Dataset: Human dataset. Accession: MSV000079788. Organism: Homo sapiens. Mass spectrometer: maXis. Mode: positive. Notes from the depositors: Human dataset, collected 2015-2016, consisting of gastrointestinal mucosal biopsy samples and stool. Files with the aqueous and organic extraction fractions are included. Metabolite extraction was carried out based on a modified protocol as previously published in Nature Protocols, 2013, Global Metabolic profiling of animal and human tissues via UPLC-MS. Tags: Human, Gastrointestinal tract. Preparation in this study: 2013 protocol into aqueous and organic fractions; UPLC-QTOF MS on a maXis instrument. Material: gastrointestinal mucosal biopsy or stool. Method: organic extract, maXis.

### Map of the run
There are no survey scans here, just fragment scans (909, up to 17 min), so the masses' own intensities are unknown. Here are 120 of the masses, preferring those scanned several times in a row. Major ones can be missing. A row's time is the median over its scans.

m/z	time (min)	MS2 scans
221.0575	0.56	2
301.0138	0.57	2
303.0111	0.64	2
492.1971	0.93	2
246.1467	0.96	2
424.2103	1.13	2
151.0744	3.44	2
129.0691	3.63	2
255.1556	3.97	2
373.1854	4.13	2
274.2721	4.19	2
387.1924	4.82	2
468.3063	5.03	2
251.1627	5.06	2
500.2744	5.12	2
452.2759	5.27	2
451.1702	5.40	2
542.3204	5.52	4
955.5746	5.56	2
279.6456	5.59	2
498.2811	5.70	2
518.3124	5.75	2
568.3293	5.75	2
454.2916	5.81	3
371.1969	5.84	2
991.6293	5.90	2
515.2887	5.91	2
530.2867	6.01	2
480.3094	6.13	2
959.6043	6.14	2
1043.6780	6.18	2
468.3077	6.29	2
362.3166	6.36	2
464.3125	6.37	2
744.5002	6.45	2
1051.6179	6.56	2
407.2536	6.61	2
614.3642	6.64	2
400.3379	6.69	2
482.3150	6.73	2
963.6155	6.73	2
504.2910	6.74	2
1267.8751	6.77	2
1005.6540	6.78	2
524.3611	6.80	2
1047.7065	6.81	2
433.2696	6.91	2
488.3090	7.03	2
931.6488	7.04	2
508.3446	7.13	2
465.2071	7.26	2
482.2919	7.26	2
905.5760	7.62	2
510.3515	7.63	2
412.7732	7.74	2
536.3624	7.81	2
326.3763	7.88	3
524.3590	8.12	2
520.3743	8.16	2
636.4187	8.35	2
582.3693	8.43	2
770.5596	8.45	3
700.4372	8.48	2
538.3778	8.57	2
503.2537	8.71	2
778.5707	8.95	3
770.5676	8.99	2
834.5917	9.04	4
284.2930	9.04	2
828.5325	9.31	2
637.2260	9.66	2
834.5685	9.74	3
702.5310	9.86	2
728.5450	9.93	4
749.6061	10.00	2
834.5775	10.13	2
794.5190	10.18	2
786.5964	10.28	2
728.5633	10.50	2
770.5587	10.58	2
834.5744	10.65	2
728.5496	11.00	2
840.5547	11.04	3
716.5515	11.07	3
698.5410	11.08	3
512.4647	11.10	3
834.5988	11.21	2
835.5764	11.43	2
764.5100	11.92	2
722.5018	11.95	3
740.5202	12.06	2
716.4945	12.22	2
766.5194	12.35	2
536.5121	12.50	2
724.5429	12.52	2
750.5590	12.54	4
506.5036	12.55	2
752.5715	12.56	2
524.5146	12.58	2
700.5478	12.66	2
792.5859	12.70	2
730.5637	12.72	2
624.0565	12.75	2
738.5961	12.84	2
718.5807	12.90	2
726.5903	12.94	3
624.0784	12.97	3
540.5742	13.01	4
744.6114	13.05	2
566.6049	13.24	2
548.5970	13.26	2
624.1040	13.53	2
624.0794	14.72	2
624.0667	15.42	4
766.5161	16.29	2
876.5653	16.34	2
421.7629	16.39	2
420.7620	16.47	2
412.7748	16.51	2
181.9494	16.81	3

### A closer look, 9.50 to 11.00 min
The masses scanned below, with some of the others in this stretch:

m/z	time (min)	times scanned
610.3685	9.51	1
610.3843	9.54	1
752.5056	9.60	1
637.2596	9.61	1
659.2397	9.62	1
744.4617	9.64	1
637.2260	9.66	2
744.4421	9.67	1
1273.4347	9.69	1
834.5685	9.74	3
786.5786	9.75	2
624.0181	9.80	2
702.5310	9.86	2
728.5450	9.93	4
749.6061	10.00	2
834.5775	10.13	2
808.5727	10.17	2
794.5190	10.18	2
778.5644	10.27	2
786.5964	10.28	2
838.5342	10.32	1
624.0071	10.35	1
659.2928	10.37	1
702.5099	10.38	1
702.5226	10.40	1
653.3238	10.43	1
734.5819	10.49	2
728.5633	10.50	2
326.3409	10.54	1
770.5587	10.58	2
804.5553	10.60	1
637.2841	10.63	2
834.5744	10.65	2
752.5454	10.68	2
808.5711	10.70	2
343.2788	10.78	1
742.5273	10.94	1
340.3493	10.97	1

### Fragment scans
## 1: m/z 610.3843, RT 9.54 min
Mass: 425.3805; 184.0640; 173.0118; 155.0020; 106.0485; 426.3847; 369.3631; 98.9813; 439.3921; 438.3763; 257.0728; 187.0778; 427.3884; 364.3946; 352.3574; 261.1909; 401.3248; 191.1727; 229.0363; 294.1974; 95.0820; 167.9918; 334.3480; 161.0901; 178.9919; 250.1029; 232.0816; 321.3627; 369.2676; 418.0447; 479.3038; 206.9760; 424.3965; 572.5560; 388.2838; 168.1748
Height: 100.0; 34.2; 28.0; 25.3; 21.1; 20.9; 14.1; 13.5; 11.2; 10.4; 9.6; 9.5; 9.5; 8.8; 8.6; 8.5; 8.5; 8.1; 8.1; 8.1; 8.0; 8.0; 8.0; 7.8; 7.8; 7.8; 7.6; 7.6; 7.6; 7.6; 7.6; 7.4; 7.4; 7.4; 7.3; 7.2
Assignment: Small ions: 168.1748 C11H22N+, 161.0901 C6H13N2O3+, 106.0485 C3H8NO3+.

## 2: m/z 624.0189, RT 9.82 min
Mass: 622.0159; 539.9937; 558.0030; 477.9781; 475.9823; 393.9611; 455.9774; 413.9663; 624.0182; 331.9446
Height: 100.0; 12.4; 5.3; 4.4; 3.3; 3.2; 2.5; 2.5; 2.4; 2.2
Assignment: Likely inorganic or metal-containing ion.

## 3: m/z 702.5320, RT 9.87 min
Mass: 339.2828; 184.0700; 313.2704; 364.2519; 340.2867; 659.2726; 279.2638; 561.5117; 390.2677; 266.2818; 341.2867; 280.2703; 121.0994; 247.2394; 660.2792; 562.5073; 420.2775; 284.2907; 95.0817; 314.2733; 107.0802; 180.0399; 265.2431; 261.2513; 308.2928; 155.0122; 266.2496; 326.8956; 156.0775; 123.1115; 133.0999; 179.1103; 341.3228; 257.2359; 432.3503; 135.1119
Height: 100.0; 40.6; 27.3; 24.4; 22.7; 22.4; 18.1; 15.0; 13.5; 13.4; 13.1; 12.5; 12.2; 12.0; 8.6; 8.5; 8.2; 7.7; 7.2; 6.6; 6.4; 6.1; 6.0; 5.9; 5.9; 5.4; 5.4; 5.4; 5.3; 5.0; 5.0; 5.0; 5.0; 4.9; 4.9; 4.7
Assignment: Precursor loses C2H8NO4P to 561.5117. Small ions: 107.0802 C3H11N2O2+.

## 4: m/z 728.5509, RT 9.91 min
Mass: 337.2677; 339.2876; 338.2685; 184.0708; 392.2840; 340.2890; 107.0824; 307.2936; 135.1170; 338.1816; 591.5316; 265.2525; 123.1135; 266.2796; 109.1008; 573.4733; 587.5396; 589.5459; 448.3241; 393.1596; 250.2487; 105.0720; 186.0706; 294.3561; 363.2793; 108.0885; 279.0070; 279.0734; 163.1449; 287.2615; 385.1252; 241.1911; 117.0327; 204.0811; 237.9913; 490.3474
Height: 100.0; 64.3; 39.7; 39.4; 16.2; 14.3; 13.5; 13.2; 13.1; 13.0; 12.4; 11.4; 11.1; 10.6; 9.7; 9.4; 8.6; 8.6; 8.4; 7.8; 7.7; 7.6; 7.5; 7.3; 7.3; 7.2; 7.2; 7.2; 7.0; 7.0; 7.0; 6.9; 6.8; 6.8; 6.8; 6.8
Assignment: Best ion formula, uncertain: C41H79NO7P+.
Fragment ions:
  109.1008: C8H13+
  117.0327: C8H5O+
  135.1170: C10H15+
  204.0811: C15H10N+
  265.2525: C18H33O+
  339.2876: C21H39O3+
  587.5396: C39H71O3+
  591.5316: C38H71O4+

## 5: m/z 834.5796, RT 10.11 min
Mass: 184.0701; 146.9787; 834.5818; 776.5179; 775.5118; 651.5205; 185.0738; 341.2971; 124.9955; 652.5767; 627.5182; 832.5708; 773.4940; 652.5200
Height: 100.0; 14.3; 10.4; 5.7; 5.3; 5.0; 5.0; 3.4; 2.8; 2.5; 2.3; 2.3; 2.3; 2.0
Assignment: Best ion formula, uncertain: C44H85NO11P+.

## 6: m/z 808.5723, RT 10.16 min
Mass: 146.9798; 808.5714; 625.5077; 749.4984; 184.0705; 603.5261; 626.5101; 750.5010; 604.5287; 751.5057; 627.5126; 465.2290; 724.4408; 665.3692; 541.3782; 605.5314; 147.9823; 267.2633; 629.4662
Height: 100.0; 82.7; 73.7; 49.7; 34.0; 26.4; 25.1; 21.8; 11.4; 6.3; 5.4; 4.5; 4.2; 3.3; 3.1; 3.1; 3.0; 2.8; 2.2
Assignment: Best ion formula, uncertain: C42H83NO11P+. This scan alone may not settle the call.
Fragment ions:
  749.4984: C39H74O11P+
  808.5714: precursor
Candidates for C42H82NO11P [M+H]+, with the chance of each:
  0.28 CCCCCCCCCCCCCCCC(=O)OCC(COP(=O)([O-])OCC[N+](C)(C)C)OC(=O)CCCCCCCC1OOC(CCCCCCCC)O1
  0.72 not listed

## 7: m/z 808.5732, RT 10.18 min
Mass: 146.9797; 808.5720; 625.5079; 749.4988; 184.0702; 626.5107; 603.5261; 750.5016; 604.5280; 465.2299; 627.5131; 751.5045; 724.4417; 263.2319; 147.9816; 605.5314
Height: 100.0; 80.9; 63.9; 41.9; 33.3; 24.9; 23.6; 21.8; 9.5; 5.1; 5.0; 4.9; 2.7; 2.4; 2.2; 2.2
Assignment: Best ion formula, uncertain: C42H83NO11P+. This scan alone may not settle the call.
Fragment ions:
  749.4988: C39H74O11P+
  808.5720: precursor
Candidates for C42H82NO11P [M+H]+, with the chance of each:
  0.24 CCCCCCCCCCCCCCCC(=O)OCC(COP(=O)([O-])OCC[N+](C)(C)C)OC(=O)CCCCCCCC1OOC(CCCCCCCC)O1
  0.76 not listed

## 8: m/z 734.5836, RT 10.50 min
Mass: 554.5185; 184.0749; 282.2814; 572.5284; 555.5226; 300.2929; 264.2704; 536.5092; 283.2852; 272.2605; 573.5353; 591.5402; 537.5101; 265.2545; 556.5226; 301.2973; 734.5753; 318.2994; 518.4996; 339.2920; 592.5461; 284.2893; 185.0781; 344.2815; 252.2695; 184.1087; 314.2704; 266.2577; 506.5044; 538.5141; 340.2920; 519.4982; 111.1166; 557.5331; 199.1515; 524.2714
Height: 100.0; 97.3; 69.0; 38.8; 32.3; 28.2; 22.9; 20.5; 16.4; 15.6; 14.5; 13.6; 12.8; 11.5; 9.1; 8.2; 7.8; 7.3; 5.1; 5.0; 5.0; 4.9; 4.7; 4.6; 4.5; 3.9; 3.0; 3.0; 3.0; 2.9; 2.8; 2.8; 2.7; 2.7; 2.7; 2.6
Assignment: Precursor loses C6H10O5 to 572.5284, C6H12O6 to 554.5185.

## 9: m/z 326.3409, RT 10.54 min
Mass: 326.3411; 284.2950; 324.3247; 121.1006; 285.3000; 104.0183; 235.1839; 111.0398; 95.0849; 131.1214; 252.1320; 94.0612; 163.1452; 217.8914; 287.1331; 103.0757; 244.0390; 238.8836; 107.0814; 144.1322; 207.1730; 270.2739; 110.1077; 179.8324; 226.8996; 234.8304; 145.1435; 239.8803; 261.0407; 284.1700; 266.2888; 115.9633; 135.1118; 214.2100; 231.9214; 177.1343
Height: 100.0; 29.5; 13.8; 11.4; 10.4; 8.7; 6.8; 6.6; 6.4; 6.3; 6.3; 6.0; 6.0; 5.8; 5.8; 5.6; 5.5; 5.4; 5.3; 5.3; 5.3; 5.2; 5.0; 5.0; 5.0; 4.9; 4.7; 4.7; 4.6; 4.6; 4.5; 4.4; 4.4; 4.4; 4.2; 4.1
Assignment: Best ion formula, uncertain: C21H44NO+.

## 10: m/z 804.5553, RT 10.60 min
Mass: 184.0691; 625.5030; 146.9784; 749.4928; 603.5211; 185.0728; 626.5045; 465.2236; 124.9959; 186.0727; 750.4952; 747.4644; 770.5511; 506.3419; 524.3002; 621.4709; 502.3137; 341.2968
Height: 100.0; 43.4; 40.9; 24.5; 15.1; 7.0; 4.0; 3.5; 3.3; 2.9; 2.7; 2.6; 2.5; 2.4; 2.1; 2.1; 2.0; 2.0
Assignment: Best ion formula, uncertain: C46H79NO8P+. This scan alone may not settle the call.

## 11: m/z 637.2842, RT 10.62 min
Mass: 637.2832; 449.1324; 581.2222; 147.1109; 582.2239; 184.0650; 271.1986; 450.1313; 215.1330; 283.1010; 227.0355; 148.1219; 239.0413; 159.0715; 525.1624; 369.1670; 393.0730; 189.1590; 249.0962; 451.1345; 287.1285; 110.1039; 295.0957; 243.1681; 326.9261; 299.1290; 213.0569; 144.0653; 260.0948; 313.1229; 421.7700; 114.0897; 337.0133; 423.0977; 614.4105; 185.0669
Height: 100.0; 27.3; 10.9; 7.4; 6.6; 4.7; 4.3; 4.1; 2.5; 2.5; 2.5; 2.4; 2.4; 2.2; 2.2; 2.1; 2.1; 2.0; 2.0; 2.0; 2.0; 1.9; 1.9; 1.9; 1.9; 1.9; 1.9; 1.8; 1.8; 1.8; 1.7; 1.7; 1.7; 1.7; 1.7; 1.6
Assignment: Precursor loses C4H8 to 581.2222. Small ions: 147.1109 C6H15N2O2+.

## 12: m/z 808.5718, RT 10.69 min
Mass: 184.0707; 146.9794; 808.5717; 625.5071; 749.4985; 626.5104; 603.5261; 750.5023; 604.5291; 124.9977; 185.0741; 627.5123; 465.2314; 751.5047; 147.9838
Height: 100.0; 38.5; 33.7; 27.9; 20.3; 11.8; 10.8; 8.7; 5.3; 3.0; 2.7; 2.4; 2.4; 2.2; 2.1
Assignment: Best ion formula, uncertain: C44H84NNaO8P+. This ion alone may not settle the call.
Fragment ions:
  749.4985: C41H75NaO8P+
  808.5717: precursor

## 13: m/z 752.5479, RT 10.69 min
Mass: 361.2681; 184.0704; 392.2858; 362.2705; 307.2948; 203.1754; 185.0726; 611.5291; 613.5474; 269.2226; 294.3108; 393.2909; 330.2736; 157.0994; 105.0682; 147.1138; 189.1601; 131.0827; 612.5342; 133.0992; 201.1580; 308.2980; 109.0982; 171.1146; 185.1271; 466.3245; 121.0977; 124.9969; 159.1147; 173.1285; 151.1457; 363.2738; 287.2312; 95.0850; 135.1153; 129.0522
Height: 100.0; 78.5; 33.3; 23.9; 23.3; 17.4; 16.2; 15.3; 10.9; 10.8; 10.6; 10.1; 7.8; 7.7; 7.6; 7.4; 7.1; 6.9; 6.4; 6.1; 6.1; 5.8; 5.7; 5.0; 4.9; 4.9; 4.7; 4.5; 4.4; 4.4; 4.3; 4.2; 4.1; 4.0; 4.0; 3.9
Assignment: Precursor loses C2H8NO4P to 611.5291. Candidate ion formulas, none certain: C41H80NNaO7P+, score 0.09.

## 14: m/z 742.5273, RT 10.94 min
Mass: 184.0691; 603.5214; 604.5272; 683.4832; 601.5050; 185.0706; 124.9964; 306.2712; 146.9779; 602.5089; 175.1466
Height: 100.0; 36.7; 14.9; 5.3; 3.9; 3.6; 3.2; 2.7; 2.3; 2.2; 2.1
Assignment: The ion is C41H77NO8P+.

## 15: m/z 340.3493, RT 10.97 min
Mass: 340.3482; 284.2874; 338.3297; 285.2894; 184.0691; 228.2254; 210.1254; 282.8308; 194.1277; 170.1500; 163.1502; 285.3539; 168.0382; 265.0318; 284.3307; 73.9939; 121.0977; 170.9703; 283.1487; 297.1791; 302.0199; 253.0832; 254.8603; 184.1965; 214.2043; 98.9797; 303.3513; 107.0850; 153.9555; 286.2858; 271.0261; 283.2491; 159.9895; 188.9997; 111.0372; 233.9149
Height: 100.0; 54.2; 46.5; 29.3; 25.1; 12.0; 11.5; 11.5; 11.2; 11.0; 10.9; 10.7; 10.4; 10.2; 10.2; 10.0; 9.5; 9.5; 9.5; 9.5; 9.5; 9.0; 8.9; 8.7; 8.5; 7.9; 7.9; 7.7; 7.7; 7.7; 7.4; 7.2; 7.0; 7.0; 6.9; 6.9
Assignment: Precursor loses C4H8 to 284.2874. Small ions: 107.0850 C8H11+.

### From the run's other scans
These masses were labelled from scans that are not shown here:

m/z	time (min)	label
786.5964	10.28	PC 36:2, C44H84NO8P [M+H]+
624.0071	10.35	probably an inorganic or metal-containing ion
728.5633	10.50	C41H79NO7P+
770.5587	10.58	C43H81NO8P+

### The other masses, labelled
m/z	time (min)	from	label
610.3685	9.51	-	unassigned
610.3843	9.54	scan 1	unassigned
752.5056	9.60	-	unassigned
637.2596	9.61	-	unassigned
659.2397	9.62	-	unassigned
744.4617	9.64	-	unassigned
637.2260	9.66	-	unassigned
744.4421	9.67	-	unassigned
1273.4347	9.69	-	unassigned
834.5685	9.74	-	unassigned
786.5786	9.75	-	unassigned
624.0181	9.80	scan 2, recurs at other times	probably an inorganic or metal-containing ion (perhaps background, or a peak's tail)
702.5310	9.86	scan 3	unassigned
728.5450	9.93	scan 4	tentatively C41H79NO7P+
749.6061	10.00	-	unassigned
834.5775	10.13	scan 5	tentatively C44H85NO11P+
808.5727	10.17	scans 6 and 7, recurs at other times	tentatively C42H83NO11P+ (perhaps background, or a peak's tail)
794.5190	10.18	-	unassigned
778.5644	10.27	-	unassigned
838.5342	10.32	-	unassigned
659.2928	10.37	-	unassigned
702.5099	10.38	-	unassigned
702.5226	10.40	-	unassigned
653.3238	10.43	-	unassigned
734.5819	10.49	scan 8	unassigned
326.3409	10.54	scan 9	tentatively C21H44NO+
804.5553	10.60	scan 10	tentatively C46H79NO8P+
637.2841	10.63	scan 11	unassigned
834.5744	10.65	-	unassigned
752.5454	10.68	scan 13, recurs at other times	unassigned (perhaps background, or a peak's tail)
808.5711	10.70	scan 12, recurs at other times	tentatively C44H84NNaO8P+ (perhaps background, or a peak's tail)
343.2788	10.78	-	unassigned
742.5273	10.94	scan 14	probably C41H77NO8P+
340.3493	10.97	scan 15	unassigned